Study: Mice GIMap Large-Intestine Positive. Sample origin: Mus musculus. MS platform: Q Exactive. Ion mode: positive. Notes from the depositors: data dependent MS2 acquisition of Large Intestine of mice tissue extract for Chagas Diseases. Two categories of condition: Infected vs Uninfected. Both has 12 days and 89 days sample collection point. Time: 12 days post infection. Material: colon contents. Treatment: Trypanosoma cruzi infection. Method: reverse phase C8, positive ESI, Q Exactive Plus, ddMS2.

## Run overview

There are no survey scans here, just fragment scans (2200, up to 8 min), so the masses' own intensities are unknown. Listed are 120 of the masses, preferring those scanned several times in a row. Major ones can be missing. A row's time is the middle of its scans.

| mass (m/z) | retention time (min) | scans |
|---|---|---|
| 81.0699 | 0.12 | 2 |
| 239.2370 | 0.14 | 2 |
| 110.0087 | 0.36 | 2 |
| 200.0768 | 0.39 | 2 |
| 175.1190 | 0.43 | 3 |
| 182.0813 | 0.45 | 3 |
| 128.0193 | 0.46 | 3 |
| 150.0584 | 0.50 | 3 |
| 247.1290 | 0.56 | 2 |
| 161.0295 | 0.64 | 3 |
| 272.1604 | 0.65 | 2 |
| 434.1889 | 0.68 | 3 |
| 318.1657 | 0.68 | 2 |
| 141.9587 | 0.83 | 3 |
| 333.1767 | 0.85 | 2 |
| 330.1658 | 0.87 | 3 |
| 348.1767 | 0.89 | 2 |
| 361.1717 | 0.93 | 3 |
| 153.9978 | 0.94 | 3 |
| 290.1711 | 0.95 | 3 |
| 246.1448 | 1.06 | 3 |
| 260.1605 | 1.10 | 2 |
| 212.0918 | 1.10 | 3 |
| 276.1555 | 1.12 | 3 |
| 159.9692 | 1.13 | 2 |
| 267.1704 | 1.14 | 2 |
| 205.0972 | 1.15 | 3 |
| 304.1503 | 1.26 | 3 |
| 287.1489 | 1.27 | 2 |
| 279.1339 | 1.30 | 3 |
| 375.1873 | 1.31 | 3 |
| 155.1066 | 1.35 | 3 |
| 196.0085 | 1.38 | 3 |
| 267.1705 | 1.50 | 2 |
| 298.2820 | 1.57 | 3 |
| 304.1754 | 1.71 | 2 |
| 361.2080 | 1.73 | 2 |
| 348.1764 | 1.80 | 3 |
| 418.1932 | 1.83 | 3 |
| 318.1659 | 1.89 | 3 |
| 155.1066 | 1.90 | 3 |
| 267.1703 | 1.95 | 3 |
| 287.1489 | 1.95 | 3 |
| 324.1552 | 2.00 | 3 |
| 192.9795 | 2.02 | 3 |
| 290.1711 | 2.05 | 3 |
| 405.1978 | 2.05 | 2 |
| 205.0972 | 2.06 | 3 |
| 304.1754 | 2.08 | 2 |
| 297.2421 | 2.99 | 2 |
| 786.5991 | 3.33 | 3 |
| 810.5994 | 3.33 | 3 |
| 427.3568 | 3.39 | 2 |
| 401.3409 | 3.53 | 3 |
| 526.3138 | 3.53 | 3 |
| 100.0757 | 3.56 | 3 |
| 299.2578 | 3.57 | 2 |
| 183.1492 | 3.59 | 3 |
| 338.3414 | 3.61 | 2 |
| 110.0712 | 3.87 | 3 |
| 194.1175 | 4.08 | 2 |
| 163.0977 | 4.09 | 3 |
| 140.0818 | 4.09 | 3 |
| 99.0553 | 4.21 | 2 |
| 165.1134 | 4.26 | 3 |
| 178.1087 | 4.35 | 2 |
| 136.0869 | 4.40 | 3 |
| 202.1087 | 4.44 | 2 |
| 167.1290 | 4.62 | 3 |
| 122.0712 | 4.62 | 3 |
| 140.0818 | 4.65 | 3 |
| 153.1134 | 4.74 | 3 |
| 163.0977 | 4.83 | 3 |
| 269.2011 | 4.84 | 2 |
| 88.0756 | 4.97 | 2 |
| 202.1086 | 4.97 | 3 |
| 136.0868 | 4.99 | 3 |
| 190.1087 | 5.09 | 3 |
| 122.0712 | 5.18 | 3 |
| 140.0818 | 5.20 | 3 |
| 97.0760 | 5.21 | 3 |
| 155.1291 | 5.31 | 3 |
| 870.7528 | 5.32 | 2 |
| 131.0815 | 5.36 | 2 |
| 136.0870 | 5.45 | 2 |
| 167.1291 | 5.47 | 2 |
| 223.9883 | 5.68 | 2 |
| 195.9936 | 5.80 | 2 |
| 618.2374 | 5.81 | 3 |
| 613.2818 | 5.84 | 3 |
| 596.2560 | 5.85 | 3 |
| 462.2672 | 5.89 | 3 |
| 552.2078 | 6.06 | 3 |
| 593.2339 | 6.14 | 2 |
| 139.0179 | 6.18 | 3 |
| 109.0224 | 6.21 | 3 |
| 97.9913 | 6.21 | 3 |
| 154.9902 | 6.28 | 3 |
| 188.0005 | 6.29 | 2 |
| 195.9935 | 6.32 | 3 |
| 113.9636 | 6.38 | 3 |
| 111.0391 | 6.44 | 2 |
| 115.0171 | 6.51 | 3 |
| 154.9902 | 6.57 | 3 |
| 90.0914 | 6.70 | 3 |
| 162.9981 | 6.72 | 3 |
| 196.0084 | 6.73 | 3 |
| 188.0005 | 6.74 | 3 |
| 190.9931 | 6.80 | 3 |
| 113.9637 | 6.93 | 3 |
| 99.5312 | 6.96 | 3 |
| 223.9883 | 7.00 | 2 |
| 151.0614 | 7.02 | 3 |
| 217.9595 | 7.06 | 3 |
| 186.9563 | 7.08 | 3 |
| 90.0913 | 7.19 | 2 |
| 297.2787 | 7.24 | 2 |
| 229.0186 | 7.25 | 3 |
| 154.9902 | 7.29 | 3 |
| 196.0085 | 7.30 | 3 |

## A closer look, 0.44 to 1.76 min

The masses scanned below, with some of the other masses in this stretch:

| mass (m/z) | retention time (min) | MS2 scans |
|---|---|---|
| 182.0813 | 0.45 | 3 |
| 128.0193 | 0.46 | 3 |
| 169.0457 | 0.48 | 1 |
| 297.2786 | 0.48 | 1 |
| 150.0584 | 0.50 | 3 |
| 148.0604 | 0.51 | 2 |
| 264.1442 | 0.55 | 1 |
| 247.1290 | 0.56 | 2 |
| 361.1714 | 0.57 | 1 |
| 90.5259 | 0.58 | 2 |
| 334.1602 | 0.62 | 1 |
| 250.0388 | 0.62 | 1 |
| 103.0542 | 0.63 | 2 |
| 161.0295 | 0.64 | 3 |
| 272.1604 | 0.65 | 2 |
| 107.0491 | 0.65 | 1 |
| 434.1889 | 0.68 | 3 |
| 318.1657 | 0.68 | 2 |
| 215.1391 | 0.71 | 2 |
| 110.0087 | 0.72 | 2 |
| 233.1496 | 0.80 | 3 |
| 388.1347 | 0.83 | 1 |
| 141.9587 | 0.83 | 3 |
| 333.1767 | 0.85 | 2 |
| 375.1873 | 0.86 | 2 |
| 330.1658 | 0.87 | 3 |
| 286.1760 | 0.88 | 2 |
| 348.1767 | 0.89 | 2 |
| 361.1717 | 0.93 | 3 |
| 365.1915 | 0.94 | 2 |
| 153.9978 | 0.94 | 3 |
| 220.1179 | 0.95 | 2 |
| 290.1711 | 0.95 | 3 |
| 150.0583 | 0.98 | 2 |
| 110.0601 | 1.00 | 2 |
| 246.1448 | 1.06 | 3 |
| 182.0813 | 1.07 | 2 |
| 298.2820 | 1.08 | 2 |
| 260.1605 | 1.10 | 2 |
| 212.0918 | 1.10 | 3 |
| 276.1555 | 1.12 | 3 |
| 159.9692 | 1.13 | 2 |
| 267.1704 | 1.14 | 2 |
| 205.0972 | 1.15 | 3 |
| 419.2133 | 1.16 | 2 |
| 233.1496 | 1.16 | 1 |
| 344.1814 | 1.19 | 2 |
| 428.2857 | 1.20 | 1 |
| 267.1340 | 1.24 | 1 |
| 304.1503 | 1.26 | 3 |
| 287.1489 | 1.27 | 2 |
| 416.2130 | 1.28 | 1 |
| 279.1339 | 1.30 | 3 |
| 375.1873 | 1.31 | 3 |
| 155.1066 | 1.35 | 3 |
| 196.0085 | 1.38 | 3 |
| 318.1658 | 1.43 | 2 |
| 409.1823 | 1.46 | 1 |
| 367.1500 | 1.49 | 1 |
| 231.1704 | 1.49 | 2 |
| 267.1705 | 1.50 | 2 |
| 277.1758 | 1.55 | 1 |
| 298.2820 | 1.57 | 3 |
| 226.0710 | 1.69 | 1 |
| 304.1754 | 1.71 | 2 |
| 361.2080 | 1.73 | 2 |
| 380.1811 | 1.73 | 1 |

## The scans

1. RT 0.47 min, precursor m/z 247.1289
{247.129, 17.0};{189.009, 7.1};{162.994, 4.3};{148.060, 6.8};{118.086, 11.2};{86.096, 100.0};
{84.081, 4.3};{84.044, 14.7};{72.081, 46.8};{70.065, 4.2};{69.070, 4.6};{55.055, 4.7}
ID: [M+H]+ of C10H18N2O5; a weak lead is Val-Glu, CC(C)C(N)C(=O)NC(CCC(=O)O)C(=O)O or something close to it. Likely class: Carboxylic acids and derivatives.
Assigned peaks:
55.055 C4H7+
69.070 C5H9+
70.065 C4H8N+
72.081 C4H10N+
84.044 C4H6NO+
84.081 C5H10N+
86.096 C5H12N+
118.086 C5H12NO2+
148.060 C5H10NO4+ (loss of C5H9NO)
247.129 C10H19N2O5+ precursor

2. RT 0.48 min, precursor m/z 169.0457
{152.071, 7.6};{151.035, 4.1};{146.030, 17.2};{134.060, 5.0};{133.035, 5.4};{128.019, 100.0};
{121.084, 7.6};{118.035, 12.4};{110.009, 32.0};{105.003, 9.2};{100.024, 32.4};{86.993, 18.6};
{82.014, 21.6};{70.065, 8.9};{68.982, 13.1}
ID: Likely magnesium adduct ion: MgC5H9N2O3+. This scan alone may not settle the call.

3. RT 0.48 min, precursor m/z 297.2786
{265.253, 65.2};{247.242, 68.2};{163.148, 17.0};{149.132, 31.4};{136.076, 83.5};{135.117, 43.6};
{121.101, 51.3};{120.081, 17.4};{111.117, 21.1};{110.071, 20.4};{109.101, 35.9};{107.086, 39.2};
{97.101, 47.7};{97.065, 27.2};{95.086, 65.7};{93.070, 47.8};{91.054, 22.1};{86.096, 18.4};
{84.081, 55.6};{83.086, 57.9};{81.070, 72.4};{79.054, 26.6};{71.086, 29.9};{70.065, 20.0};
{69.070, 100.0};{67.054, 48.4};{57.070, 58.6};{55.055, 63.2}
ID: Neutral losses: CH4O to 265.253. Small ions: 111.117 C8H15+, 109.101 C8H13+, 97.101 C7H13+, 97.065 C6H9O+, 95.086 C7H11+, 93.070 C7H9+, 91.054 C7H7+, 86.096 C5H12N+, 84.081 C5H10N+, 83.086 C6H11+, 81.070 C6H9+, 79.054 C6H7+, 71.086 C5H11+, 70.065 C4H8N+, 69.070 C5H9+, 67.054 C5H7+, 57.070 C4H9+, 55.055 C4H7+. No formula scored well. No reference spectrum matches.

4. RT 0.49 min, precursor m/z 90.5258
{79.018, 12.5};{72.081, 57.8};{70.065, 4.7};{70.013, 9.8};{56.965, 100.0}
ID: No formula scored well. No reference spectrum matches.

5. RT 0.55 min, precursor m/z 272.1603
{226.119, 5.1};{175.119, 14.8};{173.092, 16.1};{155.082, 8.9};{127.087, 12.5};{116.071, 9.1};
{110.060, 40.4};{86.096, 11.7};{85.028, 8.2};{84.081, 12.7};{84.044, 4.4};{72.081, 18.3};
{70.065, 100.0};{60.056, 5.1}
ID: Ion C12H22N3O4+, likely [M+H]+ of C12H21N3O4; structure open. Likely class: Carboxylic acids and derivatives.
Assigned peaks:
70.065 C4H8N+
72.081 C4H10N+
84.044 C4H6NO+
84.081 C5H10N+
85.028 C4H5O2+
86.096 C5H12N+
110.060 C6H8NO+
116.071 C5H10NO2+
127.087 C6H11N2O+
155.082 C7H11N2O2+
173.092 C7H13N2O3+ (loss of C5H9NO)
226.119 C10H16N3O3+ (loss of C2H6O)
Ranked candidates for C12H21N3O4 [M+H]+:
Val-Pro-Gly, CC(C)C(N)C(=O)N1CCCC1C(=O)NCC(=O)O 0.15
Vazabitide A, CC(C)C(N)C(=O)NC(C(=O)O)C1CC(O)C2CN21 0.14
Pro-Gly-Val, CC(C)C(NC(=O)CNC(=O)C1CCCN1)C(=O)O 0.06
Gly-Val-Pro, CC(C)C(NC(=O)CN)C(=O)N1CCCC1C(=O)O 0.05
none of these 0.60

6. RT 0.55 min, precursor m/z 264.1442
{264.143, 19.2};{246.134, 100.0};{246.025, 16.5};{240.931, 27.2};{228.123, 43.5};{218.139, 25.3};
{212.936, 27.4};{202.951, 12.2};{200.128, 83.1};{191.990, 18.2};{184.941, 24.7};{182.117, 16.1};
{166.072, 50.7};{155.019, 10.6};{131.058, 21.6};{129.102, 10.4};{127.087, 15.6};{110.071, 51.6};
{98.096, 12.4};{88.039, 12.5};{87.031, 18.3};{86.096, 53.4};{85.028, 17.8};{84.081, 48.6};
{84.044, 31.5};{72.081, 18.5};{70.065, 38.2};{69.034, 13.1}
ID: Ion C11H22NO6+, likely [M+H]+ of C11H21NO6; structure open. Likely class: Carboxylic acids and derivatives.
Assigned peaks:
69.034 C4H5O+
70.065 C4H8N+
72.081 C4H10N+
84.044 C4H6NO+
84.081 C5H10N+
85.028 C4H5O2+
86.096 C5H12N+
88.039 C3H6NO2+
98.096 C6H12N+
182.117 C10H16NO2+
200.128 C10H18NO3+ (loss of CH2O2 + H2O)
218.139 C10H20NO4+ (loss of CH2O2)
228.123 C11H18NO4+ (loss of 2 H2O)
246.134 C11H20NO5+ (loss of H2O)
264.143 C11H22NO6+ precursor
Ranked candidates for C11H21NO6 [M+H]+:
CC(C)CC(NCC(=O)C(O)C(O)CO)C(=O)O 0.42
CC(C)CC(NCC1(O)OCC(O)C1O)C(=O)O (in silico) 0.06
CCC(C)C(NCC(=O)C(O)C(O)CO)C(=O)O 0.04
none of these 0.48

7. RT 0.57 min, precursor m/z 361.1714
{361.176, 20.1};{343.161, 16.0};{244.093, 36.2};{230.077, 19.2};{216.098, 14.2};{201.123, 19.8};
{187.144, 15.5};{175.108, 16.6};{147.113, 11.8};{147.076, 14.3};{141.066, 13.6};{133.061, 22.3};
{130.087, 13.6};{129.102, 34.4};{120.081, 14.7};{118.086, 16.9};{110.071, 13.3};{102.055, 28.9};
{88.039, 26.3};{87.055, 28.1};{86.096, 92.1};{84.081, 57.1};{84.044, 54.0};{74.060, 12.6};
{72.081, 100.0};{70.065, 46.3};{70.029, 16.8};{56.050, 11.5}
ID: Ion C14H25N4O7+, likely [M+H]+ of C14H24N4O7; structure open.
Assigned peaks:
56.050 C3H6N+
70.029 C3H4NO+
70.065 C4H8N+
72.081 C4H10N+
74.060 C3H8NO+
84.044 C4H6NO+
84.081 C5H10N+
86.096 C5H12N+
87.055 C3H7N2O+
88.039 C3H6NO2+
102.055 C4H8NO2+
110.071 C5H8N3+
118.086 C5H12NO2+
120.081 C8H10N+
129.102 C6H13N2O+
130.087 C6H12NO2+
133.061 C4H9N2O3+
141.066 C6H9N2O2+
147.076 C5H11N2O3+
147.113 C6H15N2O2+
175.108 C7H15N2O3+
187.144 C9H19N2O2+
201.123 C9H17N2O3+
216.098 C8H14N3O4+
230.077 C8H12N3O5+
244.093 C9H14N3O5+
343.161 C14H23N4O6+ (loss of H2O)

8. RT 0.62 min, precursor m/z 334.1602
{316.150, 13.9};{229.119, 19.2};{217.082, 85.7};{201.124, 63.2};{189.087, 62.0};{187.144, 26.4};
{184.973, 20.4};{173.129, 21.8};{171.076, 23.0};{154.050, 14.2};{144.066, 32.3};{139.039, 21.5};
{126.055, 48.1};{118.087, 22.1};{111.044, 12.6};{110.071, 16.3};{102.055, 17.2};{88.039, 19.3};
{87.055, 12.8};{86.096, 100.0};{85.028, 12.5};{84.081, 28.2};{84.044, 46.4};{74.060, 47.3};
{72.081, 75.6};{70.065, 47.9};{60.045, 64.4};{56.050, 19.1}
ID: Ion C13H24N3O7+, likely [M+H]+ of C13H23N3O7; structure open.
Assigned peaks:
56.050 C3H6N+
60.045 C2H6NO+
70.065 C4H8N+
72.081 C4H10N+
74.060 C3H8NO+
84.044 C4H6NO+
84.081 C5H10N+
85.028 C4H5O2+
86.096 C5H12N+
87.055 C3H7N2O+
88.039 C3H6NO2+
102.055 C4H8NO2+
110.071 C5H8N3+
111.044 C6H7O2+
118.087 C5H12NO2+
126.055 C6H8NO2+
139.039 C7H7O3+
144.066 C6H10NO3+
154.050 C7H8NO3+
171.076 C7H11N2O3+
173.129 C8H17N2O2+
187.144 C9H19N2O2+
189.087 C7H13N2O4+
201.124 C9H17N2O3+
217.082 C8H13N2O5+
229.119 C10H17N2O4+
316.150 C13H22N3O6+ (loss of H2O)
Ranked candidates for C13H23N3O7 [M+H]+:
Ser-Glu-Val, CC(C)C(NC(=O)C(CCC(=O)O)NC(=O)C(N)CO)C(=O)O 0.11
Glu-Val-Ser, CC(C)C(NC(=O)C(N)CCC(=O)O)C(=O)NC(CO)C(=O)O 0.03
none of these 0.86

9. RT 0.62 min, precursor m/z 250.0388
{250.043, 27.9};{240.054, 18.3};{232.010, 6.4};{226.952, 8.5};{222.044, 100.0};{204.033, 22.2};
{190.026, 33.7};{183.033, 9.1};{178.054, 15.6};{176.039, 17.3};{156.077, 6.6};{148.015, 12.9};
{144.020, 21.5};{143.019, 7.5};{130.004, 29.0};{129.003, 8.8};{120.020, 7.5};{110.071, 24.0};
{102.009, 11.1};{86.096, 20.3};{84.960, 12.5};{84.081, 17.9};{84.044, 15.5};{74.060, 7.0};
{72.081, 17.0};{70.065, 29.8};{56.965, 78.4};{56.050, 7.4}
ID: Neutral losses: CO to 222.044, CH2O2 to 204.033, C2H2O3 to 176.039. Small ions: 84.081 C5H10N+, 84.044 C4H6NO+, 74.060 C3H8NO+, 72.081 C4H10N+, 70.065 C4H8N+, 56.050 C3H6N+. No formula scored well. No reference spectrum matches.

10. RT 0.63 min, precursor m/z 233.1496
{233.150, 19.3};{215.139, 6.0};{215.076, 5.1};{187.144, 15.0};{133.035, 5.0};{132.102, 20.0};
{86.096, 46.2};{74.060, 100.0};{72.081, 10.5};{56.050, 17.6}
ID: Composition C10H21N2O4+; not identified further. Likely class: Carboxylic acids and derivatives.
Assigned peaks:
56.050 C3H6N+
72.081 C4H10N+
74.060 C3H8NO+
86.096 C5H12N+
132.102 C6H14NO2+
187.144 C9H19N2O2+ (loss of CH2O2)
215.139 C10H19N2O3+ (loss of H2O)
233.150 C10H21N2O4+ precursor

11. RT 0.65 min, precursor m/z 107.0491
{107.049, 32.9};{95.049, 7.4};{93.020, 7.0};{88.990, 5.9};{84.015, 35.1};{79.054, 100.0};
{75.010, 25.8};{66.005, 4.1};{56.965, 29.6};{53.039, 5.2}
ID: Composition C7H7O+; not identified further.
Assigned peaks:
53.039 C4H5+ (loss of C3H2O)
79.054 C6H7+ (loss of CO)

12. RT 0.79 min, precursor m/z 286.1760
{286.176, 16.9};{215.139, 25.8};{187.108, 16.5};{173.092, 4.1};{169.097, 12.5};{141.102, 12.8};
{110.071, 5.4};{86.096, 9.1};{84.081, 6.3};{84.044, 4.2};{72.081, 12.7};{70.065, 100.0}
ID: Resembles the [M+H]+ spectrum of alanylprolyllysine (CC(N)C(=O)N1CCCC1C(=O)NC(CCCCN)C(=O)O, m/z 315.2027); the precursor differs by -CH3N. Ion C13H24N3O4+, neutral C13H23N3O4. The formula is firmer than the structure.
Assigned peaks:
70.065 C4H8N+
72.081 C4H10N+
84.081 C5H10N+
141.102 C7H13N2O+
169.097 C8H13N2O2+
187.108 C8H15N2O3+ (loss of C5H9NO)
215.139 C10H19N2O3+ (loss of C3H5NO)
286.176 C13H24N3O4+ precursor

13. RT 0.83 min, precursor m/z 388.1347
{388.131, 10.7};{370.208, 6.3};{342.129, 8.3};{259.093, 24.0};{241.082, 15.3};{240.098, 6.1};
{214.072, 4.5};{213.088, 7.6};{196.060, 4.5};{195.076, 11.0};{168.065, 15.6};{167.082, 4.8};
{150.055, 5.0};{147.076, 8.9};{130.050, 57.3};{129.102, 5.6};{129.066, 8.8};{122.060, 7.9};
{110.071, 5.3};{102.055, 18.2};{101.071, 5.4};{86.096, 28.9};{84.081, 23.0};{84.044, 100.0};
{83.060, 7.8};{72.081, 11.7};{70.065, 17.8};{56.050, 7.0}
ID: Composition C15H22N3O9+; not identified further. Likely class: Carboxylic acids and derivatives.
Assigned peaks:
56.050 C3H6N+
70.065 C4H8N+
72.081 C4H10N+
83.060 C4H7N2+
84.044 C4H6NO+
84.081 C5H10N+
86.096 C5H12N+
101.071 C4H9N2O+
102.055 C4H8NO2+
110.071 C5H8N3+
122.060 C7H8NO+
129.066 C5H9N2O2+
129.102 C6H13N2O+
130.050 C5H8NO3+
147.076 C5H11N2O3+
150.055 C8H8NO2+
167.082 C8H11N2O2+
168.065 C8H10NO3+
195.076 C9H11N2O3+
196.060 C9H10NO4+
213.088 C9H13N2O4+
214.072 C9H12NO5+
240.098 C10H14N3O4+
241.082 C10H13N2O5+
259.093 C10H15N2O6+
342.129 C14H20N3O7+ (loss of CH2O2)
388.131 C15H22N3O9+ precursor

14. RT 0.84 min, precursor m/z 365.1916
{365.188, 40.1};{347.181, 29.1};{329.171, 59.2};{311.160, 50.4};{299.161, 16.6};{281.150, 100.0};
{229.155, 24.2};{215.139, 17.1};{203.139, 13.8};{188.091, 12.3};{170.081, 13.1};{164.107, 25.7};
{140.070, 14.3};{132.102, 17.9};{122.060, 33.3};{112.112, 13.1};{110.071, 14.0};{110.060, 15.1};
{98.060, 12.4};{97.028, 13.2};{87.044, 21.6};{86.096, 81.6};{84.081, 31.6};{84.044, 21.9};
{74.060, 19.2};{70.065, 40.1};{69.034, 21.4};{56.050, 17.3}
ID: Ion C15H29N2O8+, likely [M+H]+ of C15H28N2O8; structure open. Likely class: Carboxylic acids and derivatives.
Assigned peaks:
56.050 C3H6N+
69.034 C4H5O+
70.065 C4H8N+
74.060 C3H8NO+
84.044 C4H6NO+
84.081 C5H10N+
86.096 C5H12N+
87.044 C4H7O2+
97.028 C5H5O2+
98.060 C5H8NO+
110.060 C6H8NO+
112.112 C7H14N+
122.060 C7H8NO+
132.102 C6H14NO2+
140.070 C7H10NO2+
164.107 C10H14NO+
170.081 C8H12NO3+
188.091 C8H14NO4+
203.139 C9H19N2O3+
215.139 C10H19N2O3+
229.155 C11H21N2O3+
281.150 C14H21N2O4+
299.161 C14H23N2O5+
311.160 C15H23N2O5+ (loss of 3 H2O)
329.171 C15H25N2O6+ (loss of 2 H2O)
347.181 C15H27N2O7+ (loss of H2O)
365.188 C15H29N2O8+ precursor

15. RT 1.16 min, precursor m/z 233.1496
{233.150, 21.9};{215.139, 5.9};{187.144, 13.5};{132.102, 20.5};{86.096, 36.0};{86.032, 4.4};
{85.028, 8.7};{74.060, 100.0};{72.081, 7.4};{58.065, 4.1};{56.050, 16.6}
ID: Composition C10H21N2O4+; not identified further. Likely class: Carboxylic acids and derivatives.
Assigned peaks:
56.050 C3H6N+
58.065 C3H8N+
72.081 C4H10N+
74.060 C3H8NO+
85.028 C4H5O2+
86.096 C5H12N+
132.102 C6H14NO2+
187.144 C9H19N2O2+ (loss of CH2O2)
215.139 C10H19N2O3+ (loss of H2O)
233.150 C10H21N2O4+ precursor

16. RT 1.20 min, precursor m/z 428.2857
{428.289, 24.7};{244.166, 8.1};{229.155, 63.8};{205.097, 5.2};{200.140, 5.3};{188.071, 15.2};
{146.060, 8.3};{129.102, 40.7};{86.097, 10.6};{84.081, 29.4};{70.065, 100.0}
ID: Ion C20H38N5O5+, likely [M+H]+ of C20H37N5O5; structure open.
Assigned peaks:
70.065 C4H8N+
84.081 C5H10N+
86.097 C5H12N+
129.102 C6H13N2O+
146.060 C9H8NO+
188.071 C11H10NO2+
200.140 C9H18N3O2+
205.097 C11H13N2O2+
229.155 C11H21N2O3+
244.166 C11H22N3O3+
428.289 C20H38N5O5+ precursor

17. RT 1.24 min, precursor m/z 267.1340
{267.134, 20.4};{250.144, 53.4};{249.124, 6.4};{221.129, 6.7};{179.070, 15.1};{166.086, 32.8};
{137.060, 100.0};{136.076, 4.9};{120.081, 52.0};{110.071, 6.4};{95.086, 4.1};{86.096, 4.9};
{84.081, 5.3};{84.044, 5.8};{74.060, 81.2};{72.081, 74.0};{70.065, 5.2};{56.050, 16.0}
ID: Composition C13H19N2O4+; not identified further. Likely class: Carboxylic acids and derivatives.
Assigned peaks:
56.050 C3H6N+
70.065 C4H8N+
72.081 C4H10N+
74.060 C3H8NO+
84.044 C4H6NO+
84.081 C5H10N+
86.096 C5H12N+
95.086 C7H11+
120.081 C8H10N+
136.076 C8H10NO+
137.060 C8H9O2+
166.086 C9H12NO2+
179.070 C10H11O3+ (loss of C3H8N2O)
221.129 C12H17N2O2+ (loss of CH2O2)
249.124 C13H17N2O3+ (loss of H2O)
267.134 C13H19N2O4+ precursor

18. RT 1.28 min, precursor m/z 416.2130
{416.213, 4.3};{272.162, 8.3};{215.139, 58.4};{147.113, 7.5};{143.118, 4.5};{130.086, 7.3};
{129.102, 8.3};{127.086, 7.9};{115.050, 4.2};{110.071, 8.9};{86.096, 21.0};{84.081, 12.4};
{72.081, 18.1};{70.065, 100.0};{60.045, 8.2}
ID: Ion C17H30N5O7+, likely [M+H]+ of C17H29N5O7; structure open.
Assigned peaks:
60.045 C2H6NO+
70.065 C4H8N+
72.081 C4H10N+
84.081 C5H10N+
86.096 C5H12N+
110.071 C5H8N3+
115.050 C4H7N2O2+
127.086 C6H11N2O+
129.102 C6H13N2O+
130.086 C6H12NO2+
143.118 C7H15N2O+
147.113 C6H15N2O2+
215.139 C10H19N2O3+
416.213 C17H30N5O7+ precursor
Ranked candidates for C17H29N5O7 [M+H]+:
CC(C)C(NC(=O)C1CCCN1C(=O)CNC(=O)CNC(=O)C(N)CO)C(=O)O (in silico) 0.17
CC(C)C(NC(=O)C1CCCN1C(=O)CNC(=O)C(CO)NC(=O)CN)C(=O)O (in silico) 0.05
none of these 0.78

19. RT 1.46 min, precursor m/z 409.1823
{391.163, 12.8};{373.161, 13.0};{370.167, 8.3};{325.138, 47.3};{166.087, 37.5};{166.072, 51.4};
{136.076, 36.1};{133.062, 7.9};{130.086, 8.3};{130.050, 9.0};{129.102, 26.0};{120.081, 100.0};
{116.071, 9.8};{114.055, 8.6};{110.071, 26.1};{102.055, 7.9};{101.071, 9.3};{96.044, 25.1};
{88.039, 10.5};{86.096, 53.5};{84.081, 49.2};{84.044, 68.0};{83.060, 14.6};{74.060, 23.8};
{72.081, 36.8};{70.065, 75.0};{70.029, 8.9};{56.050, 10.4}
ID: Neutral losses: 2 H2O to 373.161. Small ions: 166.087 C9H12NO2+, 166.072 C6H8N5O+, 136.076 C8H10NO+, 130.086 C6H12NO2+, 130.050 C5H8NO3+, 129.102 C6H13N2O+, 120.081 C8H10N+, 116.071 C5H10NO2+, 114.055 C5H8NO2+, 110.071 C5H8N3+, 102.055 C4H8NO2+, 101.071 C4H9N2O+, 96.044 C5H6NO+, 88.039 C3H6NO2+, 86.096 C5H12N+, 84.081 C5H10N+, 84.044 C4H6NO+, 83.060 C4H7N2+, 74.060 C3H8NO+, 72.081 C4H10N+, 70.065 C4H8N+, 70.029 C3H4NO+, 56.050 C3H6N+. Candidate ion formulas, none certain: C16H29N2O10+ 0.11; C17H33N2O5S2+ 0.09. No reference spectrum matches.

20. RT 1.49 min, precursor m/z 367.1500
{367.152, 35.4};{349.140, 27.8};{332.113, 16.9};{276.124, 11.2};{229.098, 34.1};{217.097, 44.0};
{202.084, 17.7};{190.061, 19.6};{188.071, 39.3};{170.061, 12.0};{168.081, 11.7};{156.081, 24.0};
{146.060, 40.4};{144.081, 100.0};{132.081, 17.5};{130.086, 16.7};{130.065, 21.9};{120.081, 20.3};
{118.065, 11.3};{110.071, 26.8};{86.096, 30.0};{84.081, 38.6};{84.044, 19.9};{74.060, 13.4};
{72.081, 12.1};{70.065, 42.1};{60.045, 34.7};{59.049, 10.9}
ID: Ion C17H23N2O7+, likely [M+H]+ of C17H22N2O7; structure open.
Assigned peaks:
59.049 C3H7O+
60.045 C2H6NO+
70.065 C4H8N+
72.081 C4H10N+
74.060 C3H8NO+
84.044 C4H6NO+
84.081 C5H10N+
86.096 C5H12N+
118.065 C8H8N+
120.081 C8H10N+
130.065 C9H8N+
130.086 C6H12NO2+
132.081 C9H10N+
144.081 C10H10N+
146.060 C9H8NO+
156.081 C11H10N+
168.081 C12H10N+
170.061 C11H8NO+
188.071 C11H10NO2+
217.097 C12H13N2O2+
229.098 C13H13N2O2+
276.124 C15H18NO4+ (loss of C2H5NO3)
332.113 C17H18NO6+ (loss of H2O + NH3)
349.140 C17H21N2O6+ (loss of H2O)
367.152 C17H23N2O7+ precursor
Ranked candidates for C17H22N2O7 [M+H]+:
Tryptophan 2-C-mannoside, NC(Cc1c(C2OC(CO)C(O)C(O)C2O)[nH]c2ccccc12)C(=O)O 0.14
O=C(O)C1Cc2c([nH]c3ccccc23)C(C(O)C(O)C(O)C(O)CO)N1 0.08
1-beta-D-Glucopyranosyl-L-tryptophan, NC(Cc1cn(C2OC(CO)C(O)C(O)C2O)c2ccccc12)C(=O)O 0.03
none of these 0.75

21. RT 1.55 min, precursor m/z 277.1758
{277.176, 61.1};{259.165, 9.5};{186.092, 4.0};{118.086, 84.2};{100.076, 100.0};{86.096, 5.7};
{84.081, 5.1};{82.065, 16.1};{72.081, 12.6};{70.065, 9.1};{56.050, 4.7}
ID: Ion C12H25N2O5+, likely [M+H]+ of C12H24N2O5; structure open. Likely class: Carboxylic acids and derivatives.
Assigned peaks:
56.050 C3H6N+
70.065 C4H8N+
72.081 C4H10N+
82.065 C5H8N+
84.081 C5H10N+
86.096 C5H12N+
100.076 C5H10NO+
118.086 C5H12NO2+
259.165 C12H23N2O4+ (loss of H2O)
277.176 C12H25N2O5+ precursor

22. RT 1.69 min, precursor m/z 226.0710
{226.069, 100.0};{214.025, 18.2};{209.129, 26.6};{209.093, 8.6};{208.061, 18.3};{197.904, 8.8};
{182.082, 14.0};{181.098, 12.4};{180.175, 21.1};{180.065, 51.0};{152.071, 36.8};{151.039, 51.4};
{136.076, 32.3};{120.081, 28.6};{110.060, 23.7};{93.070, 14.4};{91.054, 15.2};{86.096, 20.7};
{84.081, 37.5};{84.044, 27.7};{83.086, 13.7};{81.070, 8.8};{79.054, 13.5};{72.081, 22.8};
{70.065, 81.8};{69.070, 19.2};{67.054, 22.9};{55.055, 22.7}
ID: Neutral losses: H2O to 208.061, CH2O2 to 180.065, C2H2O3 to 152.071, C2H5NO2 to 151.039. Small ions: 152.071 C8H10NO2+, 136.076 C8H10NO+, 120.081 C8H10N+, 110.060 C6H8NO+, 93.070 C7H9+, 91.054 C7H7+, 84.081 C5H10N+, 84.044 C4H6NO+, 83.086 C6H11+, 81.070 C6H9+, 79.054 C6H7+, 72.081 C4H10N+, 70.065 C4H8N+, 69.070 C5H9+, 67.054 C5H7+, 55.055 C4H7+. No formula scored well. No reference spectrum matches.

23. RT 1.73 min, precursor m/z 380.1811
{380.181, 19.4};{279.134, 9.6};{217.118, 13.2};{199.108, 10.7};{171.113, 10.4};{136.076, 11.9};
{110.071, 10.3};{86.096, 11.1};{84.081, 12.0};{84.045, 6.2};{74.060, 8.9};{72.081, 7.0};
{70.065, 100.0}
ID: Ion C18H26N3O6+, likely [M+H]+ of C18H25N3O6; structure open.
Assigned peaks:
70.065 C4H8N+
72.081 C4H10N+
74.060 C3H8NO+
84.045 C4H6NO+
84.081 C5H10N+
86.096 C5H12N+
110.071 C5H8N3+
136.076 C8H10NO+
171.113 C8H15N2O2+
199.108 C9H15N2O3+
217.118 C9H17N2O4+
279.134 C14H19N2O4+
380.181 C18H26N3O6+ precursor
Ranked candidates for C18H25N3O6 [M+H]+:
Tyr-Pro-Thr, CC(O)C(NC(=O)C1CCCN1C(=O)C(N)Cc1ccc(O)cc1)C(=O)O 0.49
Thr-Pro-Tyr, CC(O)C(N)C(=O)N1CCCC1C(=O)NC(Cc1ccc(O)cc1)C(=O)O 0.04
none of these 0.47

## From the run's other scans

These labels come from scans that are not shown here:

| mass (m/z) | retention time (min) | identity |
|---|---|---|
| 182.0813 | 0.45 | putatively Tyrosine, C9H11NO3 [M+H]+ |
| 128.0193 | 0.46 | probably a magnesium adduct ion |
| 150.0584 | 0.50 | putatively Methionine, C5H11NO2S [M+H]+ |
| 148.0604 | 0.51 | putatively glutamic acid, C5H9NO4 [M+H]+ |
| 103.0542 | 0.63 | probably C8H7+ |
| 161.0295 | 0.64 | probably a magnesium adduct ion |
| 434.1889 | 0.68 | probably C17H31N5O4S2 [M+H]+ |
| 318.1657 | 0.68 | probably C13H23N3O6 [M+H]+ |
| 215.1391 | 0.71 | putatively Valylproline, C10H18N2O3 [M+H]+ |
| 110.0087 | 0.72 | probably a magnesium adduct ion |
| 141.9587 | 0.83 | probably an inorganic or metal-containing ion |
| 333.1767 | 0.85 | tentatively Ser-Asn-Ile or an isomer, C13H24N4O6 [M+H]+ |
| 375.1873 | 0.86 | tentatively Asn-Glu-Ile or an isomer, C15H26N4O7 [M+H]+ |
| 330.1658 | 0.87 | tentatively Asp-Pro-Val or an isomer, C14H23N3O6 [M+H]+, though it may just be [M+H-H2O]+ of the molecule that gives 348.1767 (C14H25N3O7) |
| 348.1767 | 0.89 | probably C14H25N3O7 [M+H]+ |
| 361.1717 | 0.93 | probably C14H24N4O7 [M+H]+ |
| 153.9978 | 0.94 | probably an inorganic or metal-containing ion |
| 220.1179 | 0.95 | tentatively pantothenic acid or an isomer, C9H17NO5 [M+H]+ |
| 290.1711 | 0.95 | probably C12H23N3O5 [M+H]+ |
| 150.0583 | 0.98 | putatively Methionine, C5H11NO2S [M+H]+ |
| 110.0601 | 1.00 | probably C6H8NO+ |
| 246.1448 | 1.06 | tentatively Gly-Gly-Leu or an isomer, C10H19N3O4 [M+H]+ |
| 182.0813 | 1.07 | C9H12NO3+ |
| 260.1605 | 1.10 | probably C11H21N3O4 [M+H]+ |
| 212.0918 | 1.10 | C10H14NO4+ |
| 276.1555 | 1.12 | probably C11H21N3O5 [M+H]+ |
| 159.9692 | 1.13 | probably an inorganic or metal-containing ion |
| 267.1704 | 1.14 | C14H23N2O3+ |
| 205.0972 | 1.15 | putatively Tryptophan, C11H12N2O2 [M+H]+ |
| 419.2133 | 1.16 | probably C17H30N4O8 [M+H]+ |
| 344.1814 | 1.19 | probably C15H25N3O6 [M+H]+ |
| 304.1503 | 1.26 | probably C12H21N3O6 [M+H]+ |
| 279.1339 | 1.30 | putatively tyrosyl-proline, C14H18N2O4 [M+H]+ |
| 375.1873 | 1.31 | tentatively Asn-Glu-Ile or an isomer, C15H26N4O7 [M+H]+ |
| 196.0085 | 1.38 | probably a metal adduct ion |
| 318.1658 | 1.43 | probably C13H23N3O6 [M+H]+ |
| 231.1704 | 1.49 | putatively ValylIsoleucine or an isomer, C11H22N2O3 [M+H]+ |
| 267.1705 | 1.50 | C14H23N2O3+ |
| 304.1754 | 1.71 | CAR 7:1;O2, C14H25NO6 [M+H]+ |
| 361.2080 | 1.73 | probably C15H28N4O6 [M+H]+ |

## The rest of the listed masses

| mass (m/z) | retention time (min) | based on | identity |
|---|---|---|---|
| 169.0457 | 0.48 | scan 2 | probably a magnesium adduct ion |
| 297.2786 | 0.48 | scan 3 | unknown |
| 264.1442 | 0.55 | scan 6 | probably C11H21NO6 [M+H]+ |
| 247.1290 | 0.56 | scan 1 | tentatively Val-Glu or an isomer, C10H18N2O5 [M+H]+ |
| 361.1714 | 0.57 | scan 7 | probably C14H24N4O7 [M+H]+ |
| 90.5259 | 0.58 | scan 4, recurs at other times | unknown (perhaps background, or a peak's tail) |
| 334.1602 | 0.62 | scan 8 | probably C13H23N3O7 [M+H]+ |
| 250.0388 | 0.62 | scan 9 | unknown |
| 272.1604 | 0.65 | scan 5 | probably C12H21N3O4 [M+H]+ |
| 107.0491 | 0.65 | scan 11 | C7H7O+ |
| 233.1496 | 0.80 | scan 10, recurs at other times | C10H21N2O4+ (perhaps background, or a peak's tail) |
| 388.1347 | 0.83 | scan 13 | C15H22N3O9+ |
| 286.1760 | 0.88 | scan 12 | probably C13H23N3O4 [M+H]+ |
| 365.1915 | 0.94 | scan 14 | probably C15H28N2O8 [M+H]+ |
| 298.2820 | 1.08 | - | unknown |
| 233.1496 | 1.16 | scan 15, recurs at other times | C10H21N2O4+ (perhaps background, or a peak's tail) |
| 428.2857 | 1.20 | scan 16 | probably C20H37N5O5 [M+H]+ |
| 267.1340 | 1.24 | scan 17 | C13H19N2O4+ |
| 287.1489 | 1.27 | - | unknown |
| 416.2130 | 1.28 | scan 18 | probably C17H29N5O7 [M+H]+ |
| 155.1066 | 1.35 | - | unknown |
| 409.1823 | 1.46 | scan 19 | unknown |
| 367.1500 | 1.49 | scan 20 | probably C17H22N2O7 [M+H]+ |
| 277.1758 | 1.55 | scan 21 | probably C12H24N2O5 [M+H]+ |
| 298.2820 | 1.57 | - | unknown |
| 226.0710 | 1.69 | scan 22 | unknown |
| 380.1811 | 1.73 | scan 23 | probably C18H25N3O6 [M+H]+ |